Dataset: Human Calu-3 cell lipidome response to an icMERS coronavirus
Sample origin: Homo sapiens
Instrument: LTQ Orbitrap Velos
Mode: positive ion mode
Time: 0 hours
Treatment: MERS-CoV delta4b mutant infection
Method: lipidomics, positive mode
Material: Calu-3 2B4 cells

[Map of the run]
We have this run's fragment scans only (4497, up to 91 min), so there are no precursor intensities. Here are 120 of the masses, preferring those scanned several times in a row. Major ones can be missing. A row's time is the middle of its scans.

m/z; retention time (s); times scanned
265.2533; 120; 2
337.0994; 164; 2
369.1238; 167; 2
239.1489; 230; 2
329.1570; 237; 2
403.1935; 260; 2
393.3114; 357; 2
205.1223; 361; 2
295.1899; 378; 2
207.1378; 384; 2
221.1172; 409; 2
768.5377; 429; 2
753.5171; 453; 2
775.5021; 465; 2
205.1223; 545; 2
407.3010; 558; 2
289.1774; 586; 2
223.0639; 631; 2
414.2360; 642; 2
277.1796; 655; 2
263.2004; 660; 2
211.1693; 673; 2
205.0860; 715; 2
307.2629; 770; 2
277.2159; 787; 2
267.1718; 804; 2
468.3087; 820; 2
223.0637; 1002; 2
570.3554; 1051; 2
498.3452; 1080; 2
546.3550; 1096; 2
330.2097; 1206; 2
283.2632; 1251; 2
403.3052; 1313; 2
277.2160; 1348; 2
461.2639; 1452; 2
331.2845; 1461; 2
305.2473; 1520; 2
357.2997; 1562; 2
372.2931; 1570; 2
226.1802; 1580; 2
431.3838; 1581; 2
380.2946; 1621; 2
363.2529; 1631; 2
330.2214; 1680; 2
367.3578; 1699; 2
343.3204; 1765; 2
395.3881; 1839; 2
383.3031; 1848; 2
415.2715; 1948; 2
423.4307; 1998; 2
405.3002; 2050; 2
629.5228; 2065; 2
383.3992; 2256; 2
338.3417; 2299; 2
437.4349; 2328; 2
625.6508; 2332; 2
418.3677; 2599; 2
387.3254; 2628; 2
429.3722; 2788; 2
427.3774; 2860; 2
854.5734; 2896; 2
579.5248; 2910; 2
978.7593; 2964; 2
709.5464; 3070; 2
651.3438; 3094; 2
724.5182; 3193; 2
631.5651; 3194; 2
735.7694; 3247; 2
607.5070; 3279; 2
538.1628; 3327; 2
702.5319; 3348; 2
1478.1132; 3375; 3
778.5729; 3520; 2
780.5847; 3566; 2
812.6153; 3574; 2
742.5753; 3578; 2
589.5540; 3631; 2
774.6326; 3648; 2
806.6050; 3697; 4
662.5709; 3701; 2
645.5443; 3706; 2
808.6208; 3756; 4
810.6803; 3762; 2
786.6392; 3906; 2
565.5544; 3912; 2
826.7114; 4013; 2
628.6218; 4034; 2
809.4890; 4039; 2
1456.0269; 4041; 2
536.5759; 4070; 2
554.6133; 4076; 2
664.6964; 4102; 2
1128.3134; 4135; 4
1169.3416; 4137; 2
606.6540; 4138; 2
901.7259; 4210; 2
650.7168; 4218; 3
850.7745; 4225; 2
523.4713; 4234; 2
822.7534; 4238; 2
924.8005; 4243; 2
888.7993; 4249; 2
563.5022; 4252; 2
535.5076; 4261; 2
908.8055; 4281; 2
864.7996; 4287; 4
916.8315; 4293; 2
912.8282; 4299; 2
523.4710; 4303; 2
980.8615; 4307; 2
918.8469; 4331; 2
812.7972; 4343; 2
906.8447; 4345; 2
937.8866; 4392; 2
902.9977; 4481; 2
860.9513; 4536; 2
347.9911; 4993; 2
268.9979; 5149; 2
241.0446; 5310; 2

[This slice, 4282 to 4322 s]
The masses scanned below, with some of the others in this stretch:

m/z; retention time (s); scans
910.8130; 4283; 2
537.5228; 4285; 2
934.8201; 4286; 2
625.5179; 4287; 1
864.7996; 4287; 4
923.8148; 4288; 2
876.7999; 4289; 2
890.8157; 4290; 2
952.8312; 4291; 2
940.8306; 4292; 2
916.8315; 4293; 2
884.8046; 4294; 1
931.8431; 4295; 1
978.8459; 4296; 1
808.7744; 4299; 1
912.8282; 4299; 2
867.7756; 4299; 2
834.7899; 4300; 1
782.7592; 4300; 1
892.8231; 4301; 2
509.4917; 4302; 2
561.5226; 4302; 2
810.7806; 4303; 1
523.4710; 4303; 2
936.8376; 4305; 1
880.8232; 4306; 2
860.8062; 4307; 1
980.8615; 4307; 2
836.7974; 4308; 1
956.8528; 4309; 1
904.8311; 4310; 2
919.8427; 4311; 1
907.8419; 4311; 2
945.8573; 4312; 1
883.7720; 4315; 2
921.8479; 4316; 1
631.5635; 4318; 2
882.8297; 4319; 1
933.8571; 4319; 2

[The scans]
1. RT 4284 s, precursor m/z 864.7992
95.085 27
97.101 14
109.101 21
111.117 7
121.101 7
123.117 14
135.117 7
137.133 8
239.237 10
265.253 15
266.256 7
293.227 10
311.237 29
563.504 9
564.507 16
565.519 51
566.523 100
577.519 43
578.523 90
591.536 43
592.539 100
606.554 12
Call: [M+NH4]+ of TG 51:1, C54H102O6 (rule-based lipid annotation).
Annotated peaks:
  95.085 C7H11+
  97.101 C7H13+
  109.101 C8H13+
  111.117 C8H15+
  121.101 C9H13+
  123.117 C9H15+
  135.117 C10H15+
  137.133 C10H17+
  239.237 C16H31O+
  265.253 C18H33O+
  293.227 C22H29+
  311.237 C22H31O+
  563.504 C36H67O4+
  565.519 C36H69O4+
  577.519 C37H69O4+
  591.536 C38H71O4+

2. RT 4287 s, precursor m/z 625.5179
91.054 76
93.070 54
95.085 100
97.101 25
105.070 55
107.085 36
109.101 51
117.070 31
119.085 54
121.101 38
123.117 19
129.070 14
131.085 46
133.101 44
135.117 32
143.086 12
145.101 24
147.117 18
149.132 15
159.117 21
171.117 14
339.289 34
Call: Composition C41H69O4+; not identified further. Likely class: Glycerolipids.
Annotated peaks:
  91.054 C7H7+
  93.070 C7H9+
  95.085 C7H11+
  97.101 C7H13+
  105.070 C8H9+
  107.085 C8H11+
  109.101 C8H13+
  117.070 C9H9+
  119.085 C9H11+
  121.101 C9H13+
  123.117 C9H15+
  129.070 C10H9+
  131.085 C10H11+
  133.101 C10H13+
  135.117 C10H15+
  143.086 C11H11+
  145.101 C11H13+
  147.117 C11H15+
  149.132 C11H17+
  159.117 C12H15+
  171.117 C13H15+
  339.289 C21H39O3+

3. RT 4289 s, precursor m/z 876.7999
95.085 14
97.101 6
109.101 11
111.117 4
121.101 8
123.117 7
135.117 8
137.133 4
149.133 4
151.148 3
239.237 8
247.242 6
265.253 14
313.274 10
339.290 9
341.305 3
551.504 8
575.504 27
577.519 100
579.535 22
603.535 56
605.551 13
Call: triacylglycerol; TG 52:2; C55H102O6; [M+NH4]+.
Annotated peaks:
  95.085 C7H11+
  97.101 C7H13+
  109.101 C8H13+
  121.101 C9H13+
  123.117 C9H15+
  135.117 C10H15+
  149.133 C11H17+
  239.237 C16H31O+
  247.242 C18H31+
  265.253 C18H33O+
  313.274 C19H37O3+
  339.290 C21H39O3+
  551.504 C35H67O4+
  575.504 C37H67O4+
  577.519 C37H69O4+
  579.535 C37H71O4+
  603.535 C39H71O4+
  605.551 C39H73O4+

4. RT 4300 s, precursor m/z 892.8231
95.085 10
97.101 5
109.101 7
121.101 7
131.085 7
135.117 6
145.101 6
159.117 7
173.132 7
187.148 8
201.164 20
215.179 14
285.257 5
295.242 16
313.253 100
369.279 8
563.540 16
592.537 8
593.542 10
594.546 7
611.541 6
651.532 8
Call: Tentative composition C56H108NO6+.

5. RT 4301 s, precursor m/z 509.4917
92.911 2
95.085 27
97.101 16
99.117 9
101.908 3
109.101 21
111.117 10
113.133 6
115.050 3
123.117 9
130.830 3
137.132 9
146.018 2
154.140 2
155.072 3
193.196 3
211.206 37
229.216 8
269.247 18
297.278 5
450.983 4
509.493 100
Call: Tentative composition C33H65O3+. This scan alone may not settle the call.
Annotated peaks:
  95.085 C7H11+
  97.101 C7H13+
  99.117 C7H15+
  109.101 C8H13+
  111.117 C8H15+
  113.133 C8H17+
  123.117 C9H15+
  137.132 C10H17+
  193.196 C14H25+
  211.206 C14H27O+
  229.216 C14H29O2+
  269.247 C17H33O2+
  297.278 C19H37O2+
  509.493 C33H65O3+ (precursor)

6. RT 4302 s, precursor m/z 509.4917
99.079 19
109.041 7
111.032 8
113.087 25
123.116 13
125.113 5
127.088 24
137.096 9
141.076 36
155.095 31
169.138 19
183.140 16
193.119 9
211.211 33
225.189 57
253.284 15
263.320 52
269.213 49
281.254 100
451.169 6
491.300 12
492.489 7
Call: Tentative composition C33H65O3+. This scan alone may not settle the call. Some main peaks are unassigned, so the spectrum may be mixed.

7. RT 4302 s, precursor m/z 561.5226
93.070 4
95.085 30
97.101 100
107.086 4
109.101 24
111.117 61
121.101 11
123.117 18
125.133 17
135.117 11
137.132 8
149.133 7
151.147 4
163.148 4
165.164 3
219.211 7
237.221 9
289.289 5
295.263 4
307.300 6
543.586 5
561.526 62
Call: Candidate ion formulas, none certain: C37H69O3+, score 0.84. Assuming C37H69O3+: assigned product ions: 307.300 C21H39O+, 295.263 C19H35O2+, 289.289 C21H37+, 237.221 C16H29O+, 219.211 C16H27+, 163.148 C12H19+, 149.133 C11H17+, 137.132 C10H17+, 135.117 C10H15+, 125.133 C9H17+, 123.117 C9H15+, 121.101 C9H13+, 111.117 C8H15+, 109.101 C8H13+, 97.101 C7H13+, 95.085 C7H11+.

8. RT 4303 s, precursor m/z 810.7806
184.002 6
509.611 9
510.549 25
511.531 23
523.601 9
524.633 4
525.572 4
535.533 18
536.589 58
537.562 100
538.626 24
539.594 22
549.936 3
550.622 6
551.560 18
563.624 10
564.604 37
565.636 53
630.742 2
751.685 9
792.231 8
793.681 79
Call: Tentative composition C51H102NO5+. What was isolated is the M+2 isotope of that ion.

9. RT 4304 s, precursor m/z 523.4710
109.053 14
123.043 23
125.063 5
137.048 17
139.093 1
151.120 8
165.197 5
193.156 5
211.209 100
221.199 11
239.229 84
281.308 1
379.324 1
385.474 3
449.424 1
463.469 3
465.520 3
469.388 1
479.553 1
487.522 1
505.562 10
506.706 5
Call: Composition C33H63O4+; not identified further. This scan alone may not settle the call.

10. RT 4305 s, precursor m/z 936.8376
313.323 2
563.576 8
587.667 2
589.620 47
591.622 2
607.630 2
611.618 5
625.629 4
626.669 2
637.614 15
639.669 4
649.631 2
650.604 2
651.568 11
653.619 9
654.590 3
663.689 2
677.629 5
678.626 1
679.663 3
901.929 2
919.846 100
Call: Tentative composition C61H110NO5+. This scan alone may not settle the call.

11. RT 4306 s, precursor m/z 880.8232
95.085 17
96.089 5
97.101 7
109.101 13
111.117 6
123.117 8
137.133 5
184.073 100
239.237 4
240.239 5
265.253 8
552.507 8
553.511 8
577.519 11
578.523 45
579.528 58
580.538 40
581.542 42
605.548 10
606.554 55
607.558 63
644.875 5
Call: Fragments with one fitting formula: 123.117 C9H15+, 111.117 C8H15+, 109.101 C8H13+, 97.101 C7H13+, 95.085 C7H11+.

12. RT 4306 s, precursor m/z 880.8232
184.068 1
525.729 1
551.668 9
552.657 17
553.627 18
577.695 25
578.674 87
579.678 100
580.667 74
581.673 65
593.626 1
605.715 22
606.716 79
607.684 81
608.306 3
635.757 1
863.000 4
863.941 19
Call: Tentative composition C55H108NO6+. What was isolated is the M+2 isotope of that ion.

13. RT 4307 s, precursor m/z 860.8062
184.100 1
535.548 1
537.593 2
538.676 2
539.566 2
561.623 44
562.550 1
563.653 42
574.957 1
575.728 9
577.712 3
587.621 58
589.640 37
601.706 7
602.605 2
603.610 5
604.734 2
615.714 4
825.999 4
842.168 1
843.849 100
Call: Tentative composition C55H106NO5+. This scan alone may not settle the call.

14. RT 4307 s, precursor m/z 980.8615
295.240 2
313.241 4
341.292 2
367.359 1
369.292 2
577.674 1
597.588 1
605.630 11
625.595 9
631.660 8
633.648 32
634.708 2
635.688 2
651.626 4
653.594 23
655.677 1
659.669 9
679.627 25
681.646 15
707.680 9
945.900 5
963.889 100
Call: Tentative composition C63H114NO6+. This scan alone may not settle the call.

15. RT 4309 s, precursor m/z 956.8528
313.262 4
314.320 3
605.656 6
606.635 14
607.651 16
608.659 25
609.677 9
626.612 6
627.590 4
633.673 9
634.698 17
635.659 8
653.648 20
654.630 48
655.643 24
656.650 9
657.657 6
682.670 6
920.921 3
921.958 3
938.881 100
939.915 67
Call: Tentative composition C61H112NO6+. What was isolated is the M+2 isotope of that ion.

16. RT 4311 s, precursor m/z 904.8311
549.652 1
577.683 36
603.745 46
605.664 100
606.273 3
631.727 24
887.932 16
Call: Tentative composition C57H110NO6+. This scan alone may not settle the call.

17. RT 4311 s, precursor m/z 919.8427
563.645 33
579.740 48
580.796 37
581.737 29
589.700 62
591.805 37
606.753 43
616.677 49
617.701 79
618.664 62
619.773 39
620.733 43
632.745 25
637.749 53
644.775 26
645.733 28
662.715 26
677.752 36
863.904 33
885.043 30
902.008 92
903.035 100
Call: Tentative composition C57H111N2O6+. Another ion of the same compound would help confirm this.

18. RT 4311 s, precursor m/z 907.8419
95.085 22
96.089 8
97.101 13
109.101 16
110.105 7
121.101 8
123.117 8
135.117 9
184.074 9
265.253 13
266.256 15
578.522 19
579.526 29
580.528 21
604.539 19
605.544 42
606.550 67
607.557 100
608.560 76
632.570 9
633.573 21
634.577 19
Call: Tentative composition C56H111N2O6+. Another ion of the same compound would help confirm this.

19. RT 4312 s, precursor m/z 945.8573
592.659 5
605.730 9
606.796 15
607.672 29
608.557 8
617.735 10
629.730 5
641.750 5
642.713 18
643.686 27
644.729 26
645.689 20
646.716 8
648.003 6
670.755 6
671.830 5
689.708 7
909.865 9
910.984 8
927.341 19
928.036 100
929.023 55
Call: Tentative composition C59H113N2O6+. Another ion of the same compound would help confirm this.

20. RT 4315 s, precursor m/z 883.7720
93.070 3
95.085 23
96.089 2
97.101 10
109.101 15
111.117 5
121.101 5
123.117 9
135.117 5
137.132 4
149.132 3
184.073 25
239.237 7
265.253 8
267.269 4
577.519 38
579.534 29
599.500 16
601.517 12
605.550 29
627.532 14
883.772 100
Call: Fragments with one fitting formula: 149.132 C11H17+, 137.132 C10H17+, 135.117 C10H15+, 123.117 C9H15+, 121.101 C9H13+, 111.117 C8H15+, 109.101 C8H13+, 97.101 C7H13+, 95.085 C7H11+, 93.070 C7H9+.

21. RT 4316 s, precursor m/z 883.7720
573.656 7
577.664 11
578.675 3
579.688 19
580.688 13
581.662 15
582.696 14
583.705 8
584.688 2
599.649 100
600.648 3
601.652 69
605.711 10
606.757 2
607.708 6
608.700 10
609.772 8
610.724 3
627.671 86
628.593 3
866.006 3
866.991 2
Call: Composition C55H104NaO6+; not identified further. This scan alone may not settle the call.

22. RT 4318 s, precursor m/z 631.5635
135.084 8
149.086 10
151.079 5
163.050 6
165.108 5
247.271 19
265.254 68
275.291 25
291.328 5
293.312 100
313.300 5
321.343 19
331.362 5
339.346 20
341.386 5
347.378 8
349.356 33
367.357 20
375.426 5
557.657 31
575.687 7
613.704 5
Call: Tentative composition C41H75O4+. This scan alone may not settle the call.

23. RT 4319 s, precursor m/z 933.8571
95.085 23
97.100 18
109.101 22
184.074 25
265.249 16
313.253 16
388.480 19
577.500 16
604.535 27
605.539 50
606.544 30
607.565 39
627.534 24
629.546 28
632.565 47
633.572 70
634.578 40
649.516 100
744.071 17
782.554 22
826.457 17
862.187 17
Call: Tentative composition C58H113N2O6+. This scan alone may not settle the call.

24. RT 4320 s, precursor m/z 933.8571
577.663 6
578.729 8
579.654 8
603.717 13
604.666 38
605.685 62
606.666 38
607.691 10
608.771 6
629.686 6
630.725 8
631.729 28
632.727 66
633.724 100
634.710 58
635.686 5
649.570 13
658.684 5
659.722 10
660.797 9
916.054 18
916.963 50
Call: Tentative composition C58H113N2O6+. This scan alone may not settle the call.

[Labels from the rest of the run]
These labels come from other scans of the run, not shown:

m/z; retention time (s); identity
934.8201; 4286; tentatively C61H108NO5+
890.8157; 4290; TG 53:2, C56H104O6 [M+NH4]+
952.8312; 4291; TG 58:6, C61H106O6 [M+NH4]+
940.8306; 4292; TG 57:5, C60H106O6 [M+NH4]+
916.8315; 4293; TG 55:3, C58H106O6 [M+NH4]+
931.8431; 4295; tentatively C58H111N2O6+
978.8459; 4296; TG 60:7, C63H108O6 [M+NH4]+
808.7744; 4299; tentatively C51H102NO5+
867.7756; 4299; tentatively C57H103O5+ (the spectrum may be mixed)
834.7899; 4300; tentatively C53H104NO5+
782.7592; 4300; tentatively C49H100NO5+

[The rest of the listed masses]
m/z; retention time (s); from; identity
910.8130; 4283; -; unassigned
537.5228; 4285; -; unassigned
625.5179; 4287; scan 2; C41H69O4+
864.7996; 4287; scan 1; TG 51:1, C54H102O6 [M+NH4]+
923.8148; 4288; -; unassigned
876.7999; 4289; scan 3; TG 52:2, C55H102O6 [M+NH4]+
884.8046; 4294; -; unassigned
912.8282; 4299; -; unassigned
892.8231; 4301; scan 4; perhaps an isotope peak of C56H108NO6+
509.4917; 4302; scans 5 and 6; tentatively C33H65O3+
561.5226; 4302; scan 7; unassigned
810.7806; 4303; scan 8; perhaps an isotope peak of C51H102NO5+
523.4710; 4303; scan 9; probably C33H63O4+
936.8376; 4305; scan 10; tentatively C61H110NO5+
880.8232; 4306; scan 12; perhaps an isotope peak of C55H108NO6+
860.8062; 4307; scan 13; tentatively C55H106NO5+
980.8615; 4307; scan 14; tentatively C63H114NO6+
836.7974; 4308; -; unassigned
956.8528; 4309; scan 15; perhaps an isotope peak of C61H112NO6+
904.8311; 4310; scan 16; tentatively C57H110NO6+
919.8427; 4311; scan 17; tentatively C57H111N2O6+
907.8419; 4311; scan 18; tentatively C56H111N2O6+
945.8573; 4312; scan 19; tentatively C59H113N2O6+
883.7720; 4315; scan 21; probably C55H104NaO6+
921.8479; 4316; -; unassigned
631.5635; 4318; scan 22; tentatively C41H75O4+
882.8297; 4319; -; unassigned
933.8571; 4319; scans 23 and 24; tentatively C58H113N2O6+